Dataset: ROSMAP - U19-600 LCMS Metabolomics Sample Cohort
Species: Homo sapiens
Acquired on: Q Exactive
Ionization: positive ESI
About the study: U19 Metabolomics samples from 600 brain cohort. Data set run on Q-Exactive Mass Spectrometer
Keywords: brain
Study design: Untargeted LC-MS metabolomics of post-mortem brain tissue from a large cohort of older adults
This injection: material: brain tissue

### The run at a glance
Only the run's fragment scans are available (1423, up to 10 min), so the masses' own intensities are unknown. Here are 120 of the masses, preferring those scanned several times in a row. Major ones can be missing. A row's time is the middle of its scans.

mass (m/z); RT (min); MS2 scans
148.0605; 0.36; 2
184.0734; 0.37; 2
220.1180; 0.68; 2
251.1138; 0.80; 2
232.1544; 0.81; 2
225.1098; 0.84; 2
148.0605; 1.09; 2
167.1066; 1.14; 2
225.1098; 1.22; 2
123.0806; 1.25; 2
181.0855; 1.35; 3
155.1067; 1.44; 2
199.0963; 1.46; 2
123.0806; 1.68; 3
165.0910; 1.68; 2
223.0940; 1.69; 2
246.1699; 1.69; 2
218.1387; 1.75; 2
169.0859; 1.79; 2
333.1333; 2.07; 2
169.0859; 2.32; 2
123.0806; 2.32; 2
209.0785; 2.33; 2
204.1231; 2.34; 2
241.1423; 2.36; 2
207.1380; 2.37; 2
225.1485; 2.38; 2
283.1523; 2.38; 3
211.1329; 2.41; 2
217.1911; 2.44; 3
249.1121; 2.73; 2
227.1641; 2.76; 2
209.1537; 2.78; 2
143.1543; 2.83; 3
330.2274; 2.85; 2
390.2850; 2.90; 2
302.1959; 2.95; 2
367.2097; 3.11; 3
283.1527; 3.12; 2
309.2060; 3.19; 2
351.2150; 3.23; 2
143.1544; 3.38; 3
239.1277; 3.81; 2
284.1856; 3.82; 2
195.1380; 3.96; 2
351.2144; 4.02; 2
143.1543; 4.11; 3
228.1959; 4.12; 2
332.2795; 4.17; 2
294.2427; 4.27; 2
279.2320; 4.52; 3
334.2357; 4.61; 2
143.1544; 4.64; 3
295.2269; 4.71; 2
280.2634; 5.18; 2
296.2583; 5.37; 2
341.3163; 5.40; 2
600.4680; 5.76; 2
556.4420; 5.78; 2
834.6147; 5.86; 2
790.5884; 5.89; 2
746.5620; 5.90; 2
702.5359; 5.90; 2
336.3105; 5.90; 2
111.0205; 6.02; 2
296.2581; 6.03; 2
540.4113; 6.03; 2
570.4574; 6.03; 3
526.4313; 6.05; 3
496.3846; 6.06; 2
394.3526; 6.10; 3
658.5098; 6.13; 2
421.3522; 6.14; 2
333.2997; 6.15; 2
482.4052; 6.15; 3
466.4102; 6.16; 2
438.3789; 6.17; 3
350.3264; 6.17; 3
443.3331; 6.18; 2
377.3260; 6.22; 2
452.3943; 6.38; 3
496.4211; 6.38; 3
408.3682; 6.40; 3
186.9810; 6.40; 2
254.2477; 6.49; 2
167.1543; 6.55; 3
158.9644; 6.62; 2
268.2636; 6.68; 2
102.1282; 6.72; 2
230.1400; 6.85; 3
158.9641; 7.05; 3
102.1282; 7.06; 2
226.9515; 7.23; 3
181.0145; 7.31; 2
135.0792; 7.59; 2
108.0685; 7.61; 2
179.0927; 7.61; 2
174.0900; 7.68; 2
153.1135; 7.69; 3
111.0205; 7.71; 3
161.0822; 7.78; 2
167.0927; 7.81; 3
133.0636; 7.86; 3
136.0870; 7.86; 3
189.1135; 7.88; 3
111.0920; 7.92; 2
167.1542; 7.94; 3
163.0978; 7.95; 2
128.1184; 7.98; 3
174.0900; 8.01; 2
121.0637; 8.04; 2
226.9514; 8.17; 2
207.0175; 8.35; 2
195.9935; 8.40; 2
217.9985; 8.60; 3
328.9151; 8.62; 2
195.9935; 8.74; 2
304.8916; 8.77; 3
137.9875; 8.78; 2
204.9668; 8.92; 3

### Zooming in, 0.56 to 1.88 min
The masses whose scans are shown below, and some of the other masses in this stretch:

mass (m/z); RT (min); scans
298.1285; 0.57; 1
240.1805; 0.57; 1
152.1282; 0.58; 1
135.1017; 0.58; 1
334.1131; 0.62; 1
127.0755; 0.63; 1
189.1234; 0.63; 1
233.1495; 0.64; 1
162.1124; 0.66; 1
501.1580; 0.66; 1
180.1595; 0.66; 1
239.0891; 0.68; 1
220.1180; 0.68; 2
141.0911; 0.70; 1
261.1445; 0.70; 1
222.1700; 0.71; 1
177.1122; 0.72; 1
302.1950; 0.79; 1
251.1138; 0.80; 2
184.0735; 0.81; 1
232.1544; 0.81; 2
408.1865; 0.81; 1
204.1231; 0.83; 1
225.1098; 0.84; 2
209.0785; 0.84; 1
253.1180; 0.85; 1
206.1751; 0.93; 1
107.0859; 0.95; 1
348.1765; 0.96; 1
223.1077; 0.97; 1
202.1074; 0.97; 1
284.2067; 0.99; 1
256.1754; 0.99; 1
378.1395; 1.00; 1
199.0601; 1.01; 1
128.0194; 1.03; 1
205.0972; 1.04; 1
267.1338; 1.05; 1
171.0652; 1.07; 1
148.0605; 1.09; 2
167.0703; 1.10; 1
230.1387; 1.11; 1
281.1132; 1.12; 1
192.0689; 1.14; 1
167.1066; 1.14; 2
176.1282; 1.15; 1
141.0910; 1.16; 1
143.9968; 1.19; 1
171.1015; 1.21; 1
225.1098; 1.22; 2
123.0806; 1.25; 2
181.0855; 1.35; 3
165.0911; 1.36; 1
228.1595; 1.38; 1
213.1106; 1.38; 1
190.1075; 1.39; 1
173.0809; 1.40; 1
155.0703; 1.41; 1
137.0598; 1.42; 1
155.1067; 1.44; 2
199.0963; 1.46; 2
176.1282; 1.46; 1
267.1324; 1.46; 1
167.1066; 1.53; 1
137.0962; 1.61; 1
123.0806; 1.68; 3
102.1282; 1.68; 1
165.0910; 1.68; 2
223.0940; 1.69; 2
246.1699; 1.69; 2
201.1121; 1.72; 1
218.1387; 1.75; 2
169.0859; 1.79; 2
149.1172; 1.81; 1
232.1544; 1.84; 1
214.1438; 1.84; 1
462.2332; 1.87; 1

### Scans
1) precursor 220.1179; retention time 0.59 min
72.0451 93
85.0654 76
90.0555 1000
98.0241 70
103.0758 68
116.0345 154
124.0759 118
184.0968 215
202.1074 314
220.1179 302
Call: [M+H]+, C9H17NO5, CC(C)(CO)C(O)C(=O)NCCC(=O)O, pantothenic acid [level 2]. Compound class: Organooxygen compounds.
Peaks: 72.0451: C3H6NO+ (loss of C6H12O4) | 85.0654: C5H9O+ (loss of C4H9NO4) | 90.0555: C3H8NO2+ (loss of C6H10O3) | 98.0241: C4H4NO2+ | 103.0758: C5H11O2+ from *C(O)C(C)(C)CO | 116.0345: C4H6NO3+ from *C(=O)NCCC(=O)O | 124.0759: C7H10NO+ | 184.0968: C9H14NO3+ (loss of 2 H2O) | 202.1074: C9H16NO4+ (loss of H2O) | 220.1179: precursor

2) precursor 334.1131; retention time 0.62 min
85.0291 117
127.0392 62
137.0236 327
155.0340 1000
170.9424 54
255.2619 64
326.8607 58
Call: The ion is C13H20NO9+. Confidence 0.99.
Peaks: 85.0291: C4H5O2+ | 127.0392: C6H7O3+ | 137.0236: C7H5O3+ (loss of C6H15NO6) | 155.0340: C7H7O4+ (loss of C6H13NO5)

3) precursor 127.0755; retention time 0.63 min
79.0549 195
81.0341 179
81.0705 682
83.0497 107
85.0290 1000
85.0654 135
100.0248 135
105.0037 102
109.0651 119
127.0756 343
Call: The ion is C7H11O2+. Confidence 1.00.
Peaks: 79.0549: C6H7+ (loss of CH4O2) | 81.0341: C5H5O+ (loss of C2H6O) | 81.0705: C6H9+ (loss of CH2O2) | 83.0497: C5H7O+ (loss of C2H4O) | 85.0290: C4H5O2+ (loss of C3H6) | 85.0654: C5H9O+ (loss of C2H2O) | 109.0651: C7H9O+ (loss of H2O) | 127.0756: precursor

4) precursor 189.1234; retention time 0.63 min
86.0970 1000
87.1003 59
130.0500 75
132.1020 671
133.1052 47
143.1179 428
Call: C8H17N2O3+; most likely C8H16N2O3 as [M+H]+. No structure assigned. Confidence 0.96. Class: Carboxylic acids and derivatives.
Peaks: 86.0970: C5H12N+ (loss of C3H5NO3) | 130.0500: C5H8NO3+ (loss of C3H9N) | 132.1020: C6H14NO2+ (loss of C2H3NO) | 143.1179: C7H15N2O+ (loss of CH2O2)
Ranked candidates for C8H16N2O3 [M+H]+: Gly-Ile, CCC(C)C(NC(=O)CN)C(=O)O, p=0.15 | Gly-Leu, CC(C)CC(NC(=O)CN)C(=O)O, p=0.12 | other, p=0.73

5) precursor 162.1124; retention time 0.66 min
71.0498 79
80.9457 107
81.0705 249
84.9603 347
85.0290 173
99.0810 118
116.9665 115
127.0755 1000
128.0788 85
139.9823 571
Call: C7H16NO3+; most likely C7H12O3 as [M+NH4]+. No structure assigned. Confidence 0.92.
Peaks: 71.0498: C4H7O+ (loss of C3H9NO2) | 81.0705: C6H9+ | 85.0290: C4H5O2+ | 99.0810: C6H11O+ (loss of CH5NO2) | 127.0755: C7H11O2+ (loss of H2O + NH3)
Ranked candidates for C7H12O3 [M+NH4]+: 3-Butyrl propionic acid, CCCC(=O)CCC(=O)O, p=0.14 | other, p=0.86

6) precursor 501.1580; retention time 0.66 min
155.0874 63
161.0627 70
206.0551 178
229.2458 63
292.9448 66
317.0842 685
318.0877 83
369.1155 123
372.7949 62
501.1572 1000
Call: C20H30NaO13+; most likely C20H30O13 as [M+Na]+. No structure assigned. Confidence 0.92.
Peaks: 206.0551: C9H11NaO4+• | 317.0842: C11H18NaO9+ (loss of C9H12O4) | 369.1155: C15H22NaO9+ (loss of C5H8O4) | 501.1572: precursor
Ranked candidates for C20H30O13 [M+Na]+: Kelampayoside A, COc1cc(OC2OC(COC3OCC(O)(CO)C3O)C(O)C(O)C2O)cc(OC)c1OC, p=0.12 | COc1cc(OC2OC(COC3OCC(O)C(O)C3O)C(O)C(O)C2O)cc(OC)c1OC, p=0.03 | other, p=0.85

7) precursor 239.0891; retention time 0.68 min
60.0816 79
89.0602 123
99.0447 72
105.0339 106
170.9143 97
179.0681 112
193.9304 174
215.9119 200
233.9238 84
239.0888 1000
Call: Tentative composition C10H16NaO5+. This ion alone may not settle the call.

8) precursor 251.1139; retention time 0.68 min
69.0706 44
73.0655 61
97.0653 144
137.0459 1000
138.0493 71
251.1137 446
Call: C11H15N4O3+; most likely C11H14N4O3 as [M+H]+. No structure assigned. Confidence 0.95.
Peaks: 69.0706: C5H9+ (loss of C6H6N4O3) | 73.0655: C4H9O+ (loss of C7H6N4O2) | 97.0653: C6H9O+ (loss of C5H6N4O2) | 137.0459: C5H5N4O+ (loss of C6H10O2) | 251.1137: precursor
Ranked candidates for C11H14N4O3 [M+H]+: O=C(O)CCCCCn1cnc2c(=O)[nH]cnc21 (in silico), p=0.18 | Aristeromycin M, CC1CC(n2cnc3c(=O)[nH]cnc32)C(O)C1O, p=0.06 | other, p=0.76

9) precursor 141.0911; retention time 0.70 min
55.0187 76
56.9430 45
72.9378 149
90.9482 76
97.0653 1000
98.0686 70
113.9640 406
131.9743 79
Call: The ion is C8H13O2+. Confidence 1.00.
Peaks: 55.0187: C3H3O+ (loss of C5H10O) | 97.0653: C6H9O+ (loss of C2H4O)
Ranked candidates for C8H12O2 [M+H]+: ethenyl hex-2-enoate, C=COC(=O)C=CCCC, p=0.23 | 6-ethenoxyhex-1-en-3-one, C=COCCCC(=O)C=C, p=0.07 | CCCC=CC(=O)CC=O (in silico), p=0.05 | 5-oxooct-6-enal, CC=CC(=O)CCCC=O, p=0.04 | ethenyl 4-methylpent-2-enoate, C=COC(=O)C=CC(C)C, p=0.04 | other, p=0.57

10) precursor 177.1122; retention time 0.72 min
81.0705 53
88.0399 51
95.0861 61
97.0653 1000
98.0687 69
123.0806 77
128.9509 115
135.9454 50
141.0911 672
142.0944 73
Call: C8H17O4+; most likely C8H16O4 as [M+H]+. No structure assigned. Confidence 0.95.
Peaks: 81.0705: C6H9+ | 95.0861: C7H11+ | 97.0653: C6H9O+ | 123.0806: C8H11O+ (loss of 3 H2O) | 141.0911: C8H13O2+ (loss of 2 H2O)
Ranked candidates for C8H16O4 [M+H]+: CC(O)C1(O)CCC(O)OC1C (in silico), p=0.18 | 2,3-Dihydropyrenophorolic acid, CC(O)CCC(O)CCC(=O)O, p=0.04 | other, p=0.78

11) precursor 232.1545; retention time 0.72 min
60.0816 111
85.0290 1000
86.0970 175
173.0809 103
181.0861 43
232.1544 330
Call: Level 3: CAR 4:0 | C11H21NO4 | [M+H]+. Branching and the place of the chain on the backbone are not determined.
Peaks: 60.0816: C3H10N+ (loss of C8H12O4) | 85.0290: C4H5O2+ (loss of C7H17NO2) | 86.0970: C5H12N+ (loss of C6H10O4) | 173.0809: C8H13O4+ (loss of C3H9N) | 232.1544: precursor

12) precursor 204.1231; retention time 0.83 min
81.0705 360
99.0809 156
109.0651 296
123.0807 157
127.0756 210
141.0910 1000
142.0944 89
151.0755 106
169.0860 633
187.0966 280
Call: C9H18NO4+; most likely C9H14O4 as [M+NH4]+. No structure assigned. Confidence 0.98.
Peaks: 81.0705: C6H9+ (loss of C3H9NO4) | 99.0809: C6H11O+ (loss of C3H7NO3) | 109.0651: C7H9O+ | 123.0807: C8H11O+ | 127.0756: C7H11O2+ (loss of C2H7NO2) | 141.0910: C8H13O2+ (loss of CH5NO2) | 151.0755: C9H11O2+ (loss of 2 H2O + NH3) | 169.0860: C9H13O3+ (loss of H2O + NH3) | 187.0966: C9H15O4+ (loss of NH3)

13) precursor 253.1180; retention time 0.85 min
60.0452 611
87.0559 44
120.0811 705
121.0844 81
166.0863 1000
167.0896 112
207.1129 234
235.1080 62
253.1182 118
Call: C12H16N2O4, seen as [M+H]+. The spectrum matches Ser-phe, NC(CO)C(=O)NC(Cc1ccccc1)C(=O)O (MSI level 2). Belongs to Organic acids and derivatives > Carboxylic acids and derivatives.
Peaks: 60.0452: C2H6NO+ (loss of C10H11NO3) | 87.0559: C3H7N2O+ (loss of C9H10O3) | 120.0811: C8H10N+ phenylalanine immonium | 166.0863: C9H12NO2+ from *NC(Cc1ccccc1)C(=O)O | 207.1129: C11H15N2O2+ (loss of CH2O2) | 235.1080: C12H15N2O3+ (loss of H2O) | 253.1182: precursor

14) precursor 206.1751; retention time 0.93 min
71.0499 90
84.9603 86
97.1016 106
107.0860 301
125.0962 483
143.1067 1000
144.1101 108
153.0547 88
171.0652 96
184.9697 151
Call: C10H24NO3+; most likely C10H20O3 as [M+NH4]+. No structure assigned. Confidence 0.96.
Peaks: 71.0499: C4H7O+ | 97.1016: C7H13+ | 107.0860: C8H11+ | 125.0962: C8H13O+ | 143.1067: C8H15O2+

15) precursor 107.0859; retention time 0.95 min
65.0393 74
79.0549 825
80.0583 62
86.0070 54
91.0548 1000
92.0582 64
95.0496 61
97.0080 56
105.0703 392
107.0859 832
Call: The ion is C8H11+. Confidence 1.00.
Peaks: 65.0393: C5H5+ (loss of C3H6) | 79.0549: C6H7+ (loss of C2H4) | 91.0548: C7H7+ (loss of CH4) | 107.0859: precursor
Ranked candidates for C8H12O [M+H-H2O]+: 2,5-dimethylcyclohexa-2,4-dien-1-ol, CC1=CC=C(C)C(O)C1, p=0.07 | 1,5-dimethylcyclohexa-2,4-dien-1-ol, CC1=CC=CC(C)(O)C1, p=0.06 | 1,4-dimethylcyclohexa-2,4-dien-1-ol, CC1=CCC(C)(O)C=C1, p=0.05 | other, p=0.82

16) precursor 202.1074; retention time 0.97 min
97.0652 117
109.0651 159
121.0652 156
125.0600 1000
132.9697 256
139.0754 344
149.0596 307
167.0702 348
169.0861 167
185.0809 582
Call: The ion is C9H16NO4+. Confidence 0.99.
Peaks: 97.0652: C6H9O+ (loss of C3H7NO3) | 109.0651: C7H9O+ (loss of C2H7NO3) | 121.0652: C8H9O+ | 125.0600: C7H9O2+ (loss of C2H7NO2) | 139.0754: C8H11O2+ (loss of CH5NO2) | 149.0596: C9H9O2+ (loss of 2 H2O + NH3) | 167.0702: C9H11O3+ (loss of H2O + NH3) | 185.0809: C9H13O4+ (loss of NH3)

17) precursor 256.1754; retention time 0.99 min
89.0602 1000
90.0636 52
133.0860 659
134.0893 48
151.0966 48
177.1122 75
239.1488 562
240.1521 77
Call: pentaethylene glycol, OCCOCCOCCOCCOCCO; C10H22O6, [M+NH4]+. No standard was run. Confidence 0.91. Class: Organooxygen compounds.
Peaks: 89.0602: C4H9O2+ from *CCOCCO | 133.0860: C6H13O3+ from *CCOCCOCCO | 151.0966: C6H15O4+ from *OCCOCCOCCO | 177.1122: C8H17O4+ from *CCOCCOCCOCCO | 239.1488: C10H23O6+ (loss of NH3)
Ranked candidates for C10H22O6 [M+NH4]+: pentaethylene glycol, OCCOCCOCCOCCOCCO, p=0.91 | other, p=0.09

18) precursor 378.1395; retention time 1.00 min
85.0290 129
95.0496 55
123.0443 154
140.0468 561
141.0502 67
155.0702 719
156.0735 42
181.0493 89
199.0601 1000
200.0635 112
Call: Glucosyringic acid, COc1cc(C(=O)O)cc(OC)c1OC1OC(CO)C(O)C(O)C1O or a close isomer (C15H20O10, [M+NH4]+). Confidence 0.94. Class: Tannins.
Peaks: 85.0290: C4H5O2+ | 95.0496: C6H7O+ | 123.0443: C7H7O2+ | 140.0468: C7H8O3+• | 155.0702: C8H11O3+ | 181.0493: C9H9O4+ (loss of C6H15NO6) | 199.0601: C9H11O5+ (loss of C6H13NO5)
Ranked candidates for C15H20O10 [M+NH4]+: Glucosyringic acid, COc1cc(C(=O)O)cc(OC)c1OC1OC(CO)C(O)C(O)C1O, p=0.40 | Benzoic acid + 1O, 2MeO, O-Hex, COc1cc(C(=O)OC2OC(CO)C(O)C(O)C2O)cc(OC)c1O, p=0.12 | other, p=0.48

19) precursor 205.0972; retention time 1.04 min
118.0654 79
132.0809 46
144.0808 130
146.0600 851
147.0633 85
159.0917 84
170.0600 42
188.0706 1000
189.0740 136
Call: [M+H]+, C11H12N2O2, c1ccc2[nH]cc(CC(N)C(=O)O)c2c1, Tryptophan [level 2] The spectrum does not separate it from O=C(O)CNCc1c[nH]c2ccccc12. (Organoheterocyclic compounds > Indoles and derivatives).
Peaks: 118.0654: C8H8N+ (loss of C3H5NO2) | 132.0809: C9H10N+ (loss of C2H3NO2) | 144.0808: C10H10N+ (loss of CH3NO2) | 146.0600: C9H8NO+ (loss of C2H5NO) | 159.0917: C10H11N2+ (loss of CH2O2) | 170.0600: C11H8NO+ (loss of H2O + NH3) | 188.0706: C11H10NO2+ (loss of NH3)

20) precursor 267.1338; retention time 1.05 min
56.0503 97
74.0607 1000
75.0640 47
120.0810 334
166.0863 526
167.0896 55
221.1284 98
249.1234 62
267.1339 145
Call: Neutral formula C13H18N2O4 ([M+H]+); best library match H-Thr-Phe-OH, SMILES CC(O)C(N)C(=O)NC(Cc1ccccc1)C(=O)O. Compound class: Carboxylic acids and derivatives.
Peaks: 56.0503: C3H6N+ | 74.0607: C3H8NO+ (loss of C10H11NO3) | 120.0810: C8H10N+ phenylalanine immonium | 166.0863: C9H12NO2+ from *NC(Cc1ccccc1)C(=O)O | 221.1284: C12H17N2O2+ (loss of CH2O2) | 249.1234: C13H17N2O3+ (loss of H2O) | 267.1339: precursor

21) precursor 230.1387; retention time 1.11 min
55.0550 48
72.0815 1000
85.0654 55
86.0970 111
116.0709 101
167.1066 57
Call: C11H20NO4+; most likely C11H19NO4 as [M+H]+. No structure assigned. Confidence 0.92. Class: Carboxylic acids and derivatives.
Peaks: 55.0550: C4H7+ (loss of C7H13NO4) | 72.0815: C4H10N+ (loss of C7H10O4) | 85.0654: C5H9O+ (loss of C6H11NO3) | 86.0970: C5H12N+ (loss of C6H8O4) | 116.0709: C5H10NO2+ (loss of C6H10O2) | 167.1066: C10H15O2+ (loss of CH5NO2)

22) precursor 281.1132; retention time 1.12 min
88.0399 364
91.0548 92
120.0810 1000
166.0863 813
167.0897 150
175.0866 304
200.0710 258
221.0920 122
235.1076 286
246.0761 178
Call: Asp-Phe, C13H16N2O5, [M+H]+, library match (level 2). SMILES NC(CC(=O)O)C(=O)NC(Cc1ccccc1)C(=O)O. Class: Carboxylic acids and derivatives.
Peaks: 88.0399: C3H6NO2+ (loss of C10H11NO3) | 91.0548: C7H7+ benzyl/tropylium | 120.0810: C8H10N+ phenylalanine immonium | 166.0863: C9H12NO2+ from *NC(Cc1ccccc1)C(=O)O | 175.0866: C10H11N2O+ (loss of C3H6O4) | 200.0710: C12H10NO2+ | 221.0920: C11H13N2O3+ from *C(N)C(=O)NC(Cc1ccccc1)C(=O)O | 235.1076: C12H15N2O3+ (loss of CH2O2) | 246.0761: C13H12NO4+ (loss of H2O + NH3)

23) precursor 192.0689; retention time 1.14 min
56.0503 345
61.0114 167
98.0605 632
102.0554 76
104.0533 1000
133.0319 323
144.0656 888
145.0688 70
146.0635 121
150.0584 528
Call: N-acetyl-dl-methionine, C7H13NO3S, [M+H]+, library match (level 2). SMILES CSCCC(NC(C)=O)C(=O)O Could also be CCCC(=O)NC(CS)C(=O)O. Compound class: Organic acids and derivatives > Carboxylic acids and derivatives.
Peaks: 56.0503: C3H6N+ (loss of C4H8O3S) | 61.0114: C2H5S+ (loss of C5H9NO3) | 98.0605: C5H8NO+ (loss of C2H6O2S) | 102.0554: C4H8NO2+ (loss of C3H6OS) | 104.0533: C4H10NS+ (loss of C3H4O3) | 133.0319: C5H9O2S+ (loss of C2H5NO) | 144.0656: C6H10NO3+ (loss of CH4S) | 146.0635: C6H12NOS+ (loss of CH2O2) | 150.0584: C5H12NO2S+ (loss of C2H2O)

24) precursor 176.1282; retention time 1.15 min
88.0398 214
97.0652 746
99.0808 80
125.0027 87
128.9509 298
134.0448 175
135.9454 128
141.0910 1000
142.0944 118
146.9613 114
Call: The ion is C8H18NO3+. Confidence 1.00.
Peaks: 97.0652: C6H9O+ | 99.0808: C6H11O+ (loss of C2H7NO2) | 141.0910: C8H13O2+ (loss of H2O + NH3)

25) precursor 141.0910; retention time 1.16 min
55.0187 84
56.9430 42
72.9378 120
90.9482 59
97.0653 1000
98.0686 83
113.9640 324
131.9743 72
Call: The ion is C8H13O2+. Confidence 1.00.
Peaks: 55.0187: C3H3O+ (loss of C5H10O) | 97.0653: C6H9O+ (loss of C2H4O)
Ranked candidates for C8H12O2 [M+H]+: ethenyl hex-2-enoate, C=COC(=O)C=CCCC, p=0.23 | 6-ethenoxyhex-1-en-3-one, C=COCCCC(=O)C=C, p=0.07 | CCCC=CC(=O)CC=O (in silico), p=0.05 | 5-oxooct-6-enal, CC=CC(=O)CCCC=O, p=0.04 | ethenyl 4-methylpent-2-enoate, C=COC(=O)C=CC(C)C, p=0.04 | other, p=0.57

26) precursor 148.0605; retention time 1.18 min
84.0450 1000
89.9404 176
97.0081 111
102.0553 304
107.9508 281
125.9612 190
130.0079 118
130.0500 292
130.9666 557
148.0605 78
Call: glutamic acid, NC(CCC(=O)O)C(=O)O; C5H9NO4, [M+H]+. No standard was run. Confidence 0.94. Class: Carboxylic acids and derivatives.
Peaks: 84.0450: C4H6NO+ (loss of CH2O2 + H2O) | 102.0553: C4H8NO2+ (loss of CH2O2) | 130.0500: C5H8NO3+ (loss of H2O) | 148.0605: precursor
Ranked candidates for C5H9NO4 [M+H]+: glutamic acid, NC(CCC(=O)O)C(=O)O, p=0.94 | other, p=0.06

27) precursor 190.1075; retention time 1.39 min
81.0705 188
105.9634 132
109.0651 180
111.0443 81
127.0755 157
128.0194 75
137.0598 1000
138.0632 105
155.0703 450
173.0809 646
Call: C8H16NO4+; most likely C8H12O4 as [M+NH4]+. No structure assigned. Confidence 0.95.
Peaks: 81.0705: C6H9+ (loss of C2H7NO4) | 109.0651: C7H9O+ | 111.0443: C6H7O2+ | 127.0755: C7H11O2+ (loss of CH5NO2) | 137.0598: C8H9O2+ (loss of 2 H2O + NH3) | 155.0703: C8H11O3+ (loss of H2O + NH3) | 173.0809: C8H13O4+ (loss of NH3)

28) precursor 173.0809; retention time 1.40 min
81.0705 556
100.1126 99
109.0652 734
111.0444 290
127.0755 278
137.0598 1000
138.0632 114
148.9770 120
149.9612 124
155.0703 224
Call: Comes out with scan 27, and together they fit one molecule, C8H12O4, as [M+NH4]+ there and [M+H]+ here. The ion is then C8H13O4+.
Peaks: 81.0705: C6H9+ (loss of C2H4O4) | 109.0652: C7H9O+ (loss of CH2O2 + H2O) | 111.0444: C6H7O2+ (loss of C2H6O2) | 127.0755: C7H11O2+ (loss of CH2O2) | 137.0598: C8H9O2+ (loss of 2 H2O) | 155.0703: C8H11O3+ (loss of H2O)

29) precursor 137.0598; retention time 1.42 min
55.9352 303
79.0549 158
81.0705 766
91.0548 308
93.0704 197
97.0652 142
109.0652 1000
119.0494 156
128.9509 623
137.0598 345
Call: The ion is C8H9O2+. Confidence 1.00.
Peaks: 79.0549: C6H7+ (loss of C2H2O2) | 81.0705: C6H9+ (loss of C2O2) | 91.0548: C7H7+ (loss of CH2O2) | 93.0704: C7H9+ (loss of CO2) | 109.0652: C7H9O+ (loss of CO) | 119.0494: C8H7O+ (loss of H2O) | 137.0598: precursor

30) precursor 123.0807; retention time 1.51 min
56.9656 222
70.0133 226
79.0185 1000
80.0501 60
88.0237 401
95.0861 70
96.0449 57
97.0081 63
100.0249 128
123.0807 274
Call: C8H11O+; most likely C8H10O as [M+H]+. No structure assigned. Confidence 0.97.
Peaks: 79.0185: C5H3O+ (loss of C3H8) | 95.0861: C7H11+ (loss of CO) | 123.0807: precursor

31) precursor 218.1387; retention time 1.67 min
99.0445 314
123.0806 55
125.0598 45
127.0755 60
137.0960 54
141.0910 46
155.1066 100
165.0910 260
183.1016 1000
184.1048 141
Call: C10H20NO4+; most likely C10H16O4 as [M+NH4]+. No structure assigned. Confidence 0.99.
Peaks: 99.0445: C5H7O2+ (loss of C5H13NO2) | 123.0806: C8H11O+ | 125.0598: C7H9O2+ | 127.0755: C7H11O2+ (loss of C3H9NO2) | 137.0960: C9H13O+ | 141.0910: C8H13O2+ (loss of C2H7NO2) | 155.1066: C9H15O2+ (loss of CH5NO2) | 165.0910: C10H13O2+ (loss of 2 H2O + NH3) | 183.1016: C10H15O3+ (loss of H2O + NH3)
Ranked candidates for C10H16O4 [M+NH4]+: 6,9-dioxo-decanoic acid, CC(=O)CCC(=O)CCCCC(=O)O, p=0.18 | other, p=0.82

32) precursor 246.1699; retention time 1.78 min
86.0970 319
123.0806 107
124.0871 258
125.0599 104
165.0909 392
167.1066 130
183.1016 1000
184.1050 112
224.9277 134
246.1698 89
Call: The ion is C12H24NO4+. Confidence 0.98.
Peaks: 123.0806: C8H11O+ | 125.0599: C7H9O2+ | 165.0909: C10H13O2+ | 167.1066: C10H15O2+ | 183.1016: C10H15O3+ | 246.1698: precursor

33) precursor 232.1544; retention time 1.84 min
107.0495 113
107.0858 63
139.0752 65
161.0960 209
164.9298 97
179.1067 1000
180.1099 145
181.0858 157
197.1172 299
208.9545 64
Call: C11H22NO4+; most likely C11H18O4 as [M+NH4]+. No structure assigned. Confidence 0.97.
Peaks: 107.0495: C7H7O+ | 107.0858: C8H11+ | 139.0752: C8H11O2+ | 161.0960: C11H13O+ | 179.1067: C11H15O2+ (loss of 2 H2O + NH3) | 197.1172: C11H17O3+ (loss of H2O + NH3)

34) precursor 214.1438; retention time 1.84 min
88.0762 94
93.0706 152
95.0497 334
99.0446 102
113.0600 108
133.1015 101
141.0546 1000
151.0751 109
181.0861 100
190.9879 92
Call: C11H20NO3+; most likely C11H16O3 as [M+NH4]+. No structure assigned. Confidence 0.99.
Peaks: 93.0706: C7H9+ (loss of C4H11NO3) | 95.0497: C6H7O+ (loss of C5H13NO2) | 99.0446: C5H7O2+ (loss of C6H13NO) | 113.0600: C6H9O2+ (loss of C5H11NO) | 133.1015: C10H13+ | 141.0546: C7H9O3+ (loss of C4H11N) | 151.0751: C9H11O2+

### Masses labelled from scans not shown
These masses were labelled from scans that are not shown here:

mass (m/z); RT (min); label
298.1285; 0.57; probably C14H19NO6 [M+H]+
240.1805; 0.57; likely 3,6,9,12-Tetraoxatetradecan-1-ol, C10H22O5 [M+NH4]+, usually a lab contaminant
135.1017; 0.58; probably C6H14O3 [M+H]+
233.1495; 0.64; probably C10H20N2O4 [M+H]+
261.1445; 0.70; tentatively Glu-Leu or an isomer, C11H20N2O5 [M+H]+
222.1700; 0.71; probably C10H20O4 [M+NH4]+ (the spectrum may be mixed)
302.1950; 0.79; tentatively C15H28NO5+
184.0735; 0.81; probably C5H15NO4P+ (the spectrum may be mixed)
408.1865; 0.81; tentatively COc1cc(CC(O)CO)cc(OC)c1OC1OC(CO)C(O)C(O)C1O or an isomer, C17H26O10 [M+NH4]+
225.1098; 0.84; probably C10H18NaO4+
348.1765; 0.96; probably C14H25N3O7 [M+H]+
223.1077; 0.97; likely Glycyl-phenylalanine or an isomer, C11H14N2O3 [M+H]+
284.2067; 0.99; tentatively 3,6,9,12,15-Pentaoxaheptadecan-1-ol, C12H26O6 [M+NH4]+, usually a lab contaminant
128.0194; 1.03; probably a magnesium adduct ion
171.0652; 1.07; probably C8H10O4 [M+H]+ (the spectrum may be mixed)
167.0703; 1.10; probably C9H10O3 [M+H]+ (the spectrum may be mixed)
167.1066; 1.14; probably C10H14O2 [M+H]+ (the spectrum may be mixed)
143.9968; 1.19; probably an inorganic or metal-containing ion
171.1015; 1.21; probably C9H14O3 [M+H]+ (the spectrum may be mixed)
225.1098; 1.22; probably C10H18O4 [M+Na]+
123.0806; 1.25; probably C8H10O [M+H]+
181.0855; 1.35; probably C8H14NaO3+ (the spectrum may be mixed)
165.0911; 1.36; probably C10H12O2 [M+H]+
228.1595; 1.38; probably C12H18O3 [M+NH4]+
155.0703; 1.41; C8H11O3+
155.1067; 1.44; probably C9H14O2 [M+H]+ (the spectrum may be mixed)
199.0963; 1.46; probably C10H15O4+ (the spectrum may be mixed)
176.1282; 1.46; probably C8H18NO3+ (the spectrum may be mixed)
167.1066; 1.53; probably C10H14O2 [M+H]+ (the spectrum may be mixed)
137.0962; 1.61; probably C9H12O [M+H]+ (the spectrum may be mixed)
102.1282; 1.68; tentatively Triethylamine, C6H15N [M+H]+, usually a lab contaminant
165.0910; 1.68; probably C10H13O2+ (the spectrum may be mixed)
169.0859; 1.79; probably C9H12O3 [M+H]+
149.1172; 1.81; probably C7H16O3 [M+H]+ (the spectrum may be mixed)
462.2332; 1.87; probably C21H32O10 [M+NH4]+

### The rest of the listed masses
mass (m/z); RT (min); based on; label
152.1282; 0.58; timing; probably [M+NH4]+ of the molecule that gives 135.1017 (C6H14O3)
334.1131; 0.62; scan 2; C13H20NO9+
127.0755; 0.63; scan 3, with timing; probably [M+H-H2O]+ of the molecule that gives 162.1124 (C7H12O3)
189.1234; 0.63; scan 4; probably C8H16N2O3 [M+H]+
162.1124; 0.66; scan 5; probably C7H12O3 [M+NH4]+
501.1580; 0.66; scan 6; probably C20H30O13 [M+Na]+
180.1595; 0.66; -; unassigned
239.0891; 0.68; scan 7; tentatively C10H16NaO5+
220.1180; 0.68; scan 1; putatively pantothenic acid, C9H17NO5 [M+H]+
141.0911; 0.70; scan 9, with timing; probably [M+H-2H2O]+ of the molecule that gives 177.1122 (C8H16O4)
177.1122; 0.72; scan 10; probably C8H16O4 [M+H]+
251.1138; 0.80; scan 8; probably C11H14N4O3 [M+H]+
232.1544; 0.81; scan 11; CAR 4:0, C11H21NO4 [M+H]+
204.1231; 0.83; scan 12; probably C9H14O4 [M+NH4]+
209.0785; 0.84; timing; probably [M+Na]+ of the molecule that gives 204.1231 (C9H14O4)
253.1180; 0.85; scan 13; putatively Ser-phe, C12H16N2O4 [M+H]+
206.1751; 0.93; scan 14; probably C10H20O3 [M+NH4]+
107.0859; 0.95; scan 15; C8H11+
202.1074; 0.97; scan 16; C9H16NO4+
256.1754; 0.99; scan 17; pentaethylene glycol, C10H22O6 [M+NH4]+, usually a lab contaminant
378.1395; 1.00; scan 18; Glucosyringic acid or an isomer, C15H20O10 [M+NH4]+
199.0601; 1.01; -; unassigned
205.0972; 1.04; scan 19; putatively Tryptophan or an isomer, C11H12N2O2 [M+H]+
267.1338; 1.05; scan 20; putatively H-Thr-Phe-OH, C13H18N2O4 [M+H]+
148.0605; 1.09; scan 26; glutamic acid, C5H9NO4 [M+H]+
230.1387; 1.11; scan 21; probably C11H19NO4 [M+H]+
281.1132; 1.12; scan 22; putatively Asp-Phe, C13H16N2O5 [M+H]+
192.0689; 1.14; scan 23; putatively N-acetyl-dl-methionine or an isomer, C7H13NO3S [M+H]+
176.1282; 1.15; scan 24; C8H18NO3+
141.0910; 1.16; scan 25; C8H13O2+
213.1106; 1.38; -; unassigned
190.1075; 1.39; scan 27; probably C8H12O4 [M+NH4]+
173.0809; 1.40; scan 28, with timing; probably [M+H]+ of the molecule that gives 190.1075 (C8H12O4)
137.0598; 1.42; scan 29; C8H9O2+
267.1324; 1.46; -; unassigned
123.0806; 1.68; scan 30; probably C8H10O [M+H]+
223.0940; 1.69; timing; probably [M+Na]+ of the molecule that gives 218.1387 (C10H16O4)
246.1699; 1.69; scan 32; C12H24NO4+
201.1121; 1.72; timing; probably [M+H]+ of the molecule that gives 218.1387 (C10H16O4)
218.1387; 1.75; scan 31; probably C10H16O4 [M+NH4]+
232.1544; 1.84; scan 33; probably C11H18O4 [M+NH4]+
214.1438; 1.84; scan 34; probably C11H16O3 [M+NH4]+

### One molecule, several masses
- At 0.58 min, 2 masses probably come from one molecule, C6H14O3: 135.1017 [M+H]+ and 152.1282 [M+NH4]+.
- At 0.66 min, 2 masses probably come from one molecule, C7H12O3: 162.1124 [M+NH4]+ and 127.0755 [M+H-H2O]+.
- At 0.72 min, 2 masses probably come from one molecule, C8H16O4: 177.1122 [M+H]+ and 141.0911 [M+H-2H2O]+.
- At 0.83 min, 2 masses probably come from one molecule, C9H14O4: 204.1231 [M+NH4]+ and 209.0785 [M+Na]+.
- At 1.39 min, 2 masses probably come from one molecule, C8H12O4: 190.1075 [M+NH4]+ and 173.0809 [M+H]+.
- At 1.75 min, 3 masses probably come from one molecule, C10H16O4: 218.1387 [M+NH4]+, 201.1121 [M+H]+ and 223.0940 [M+Na]+.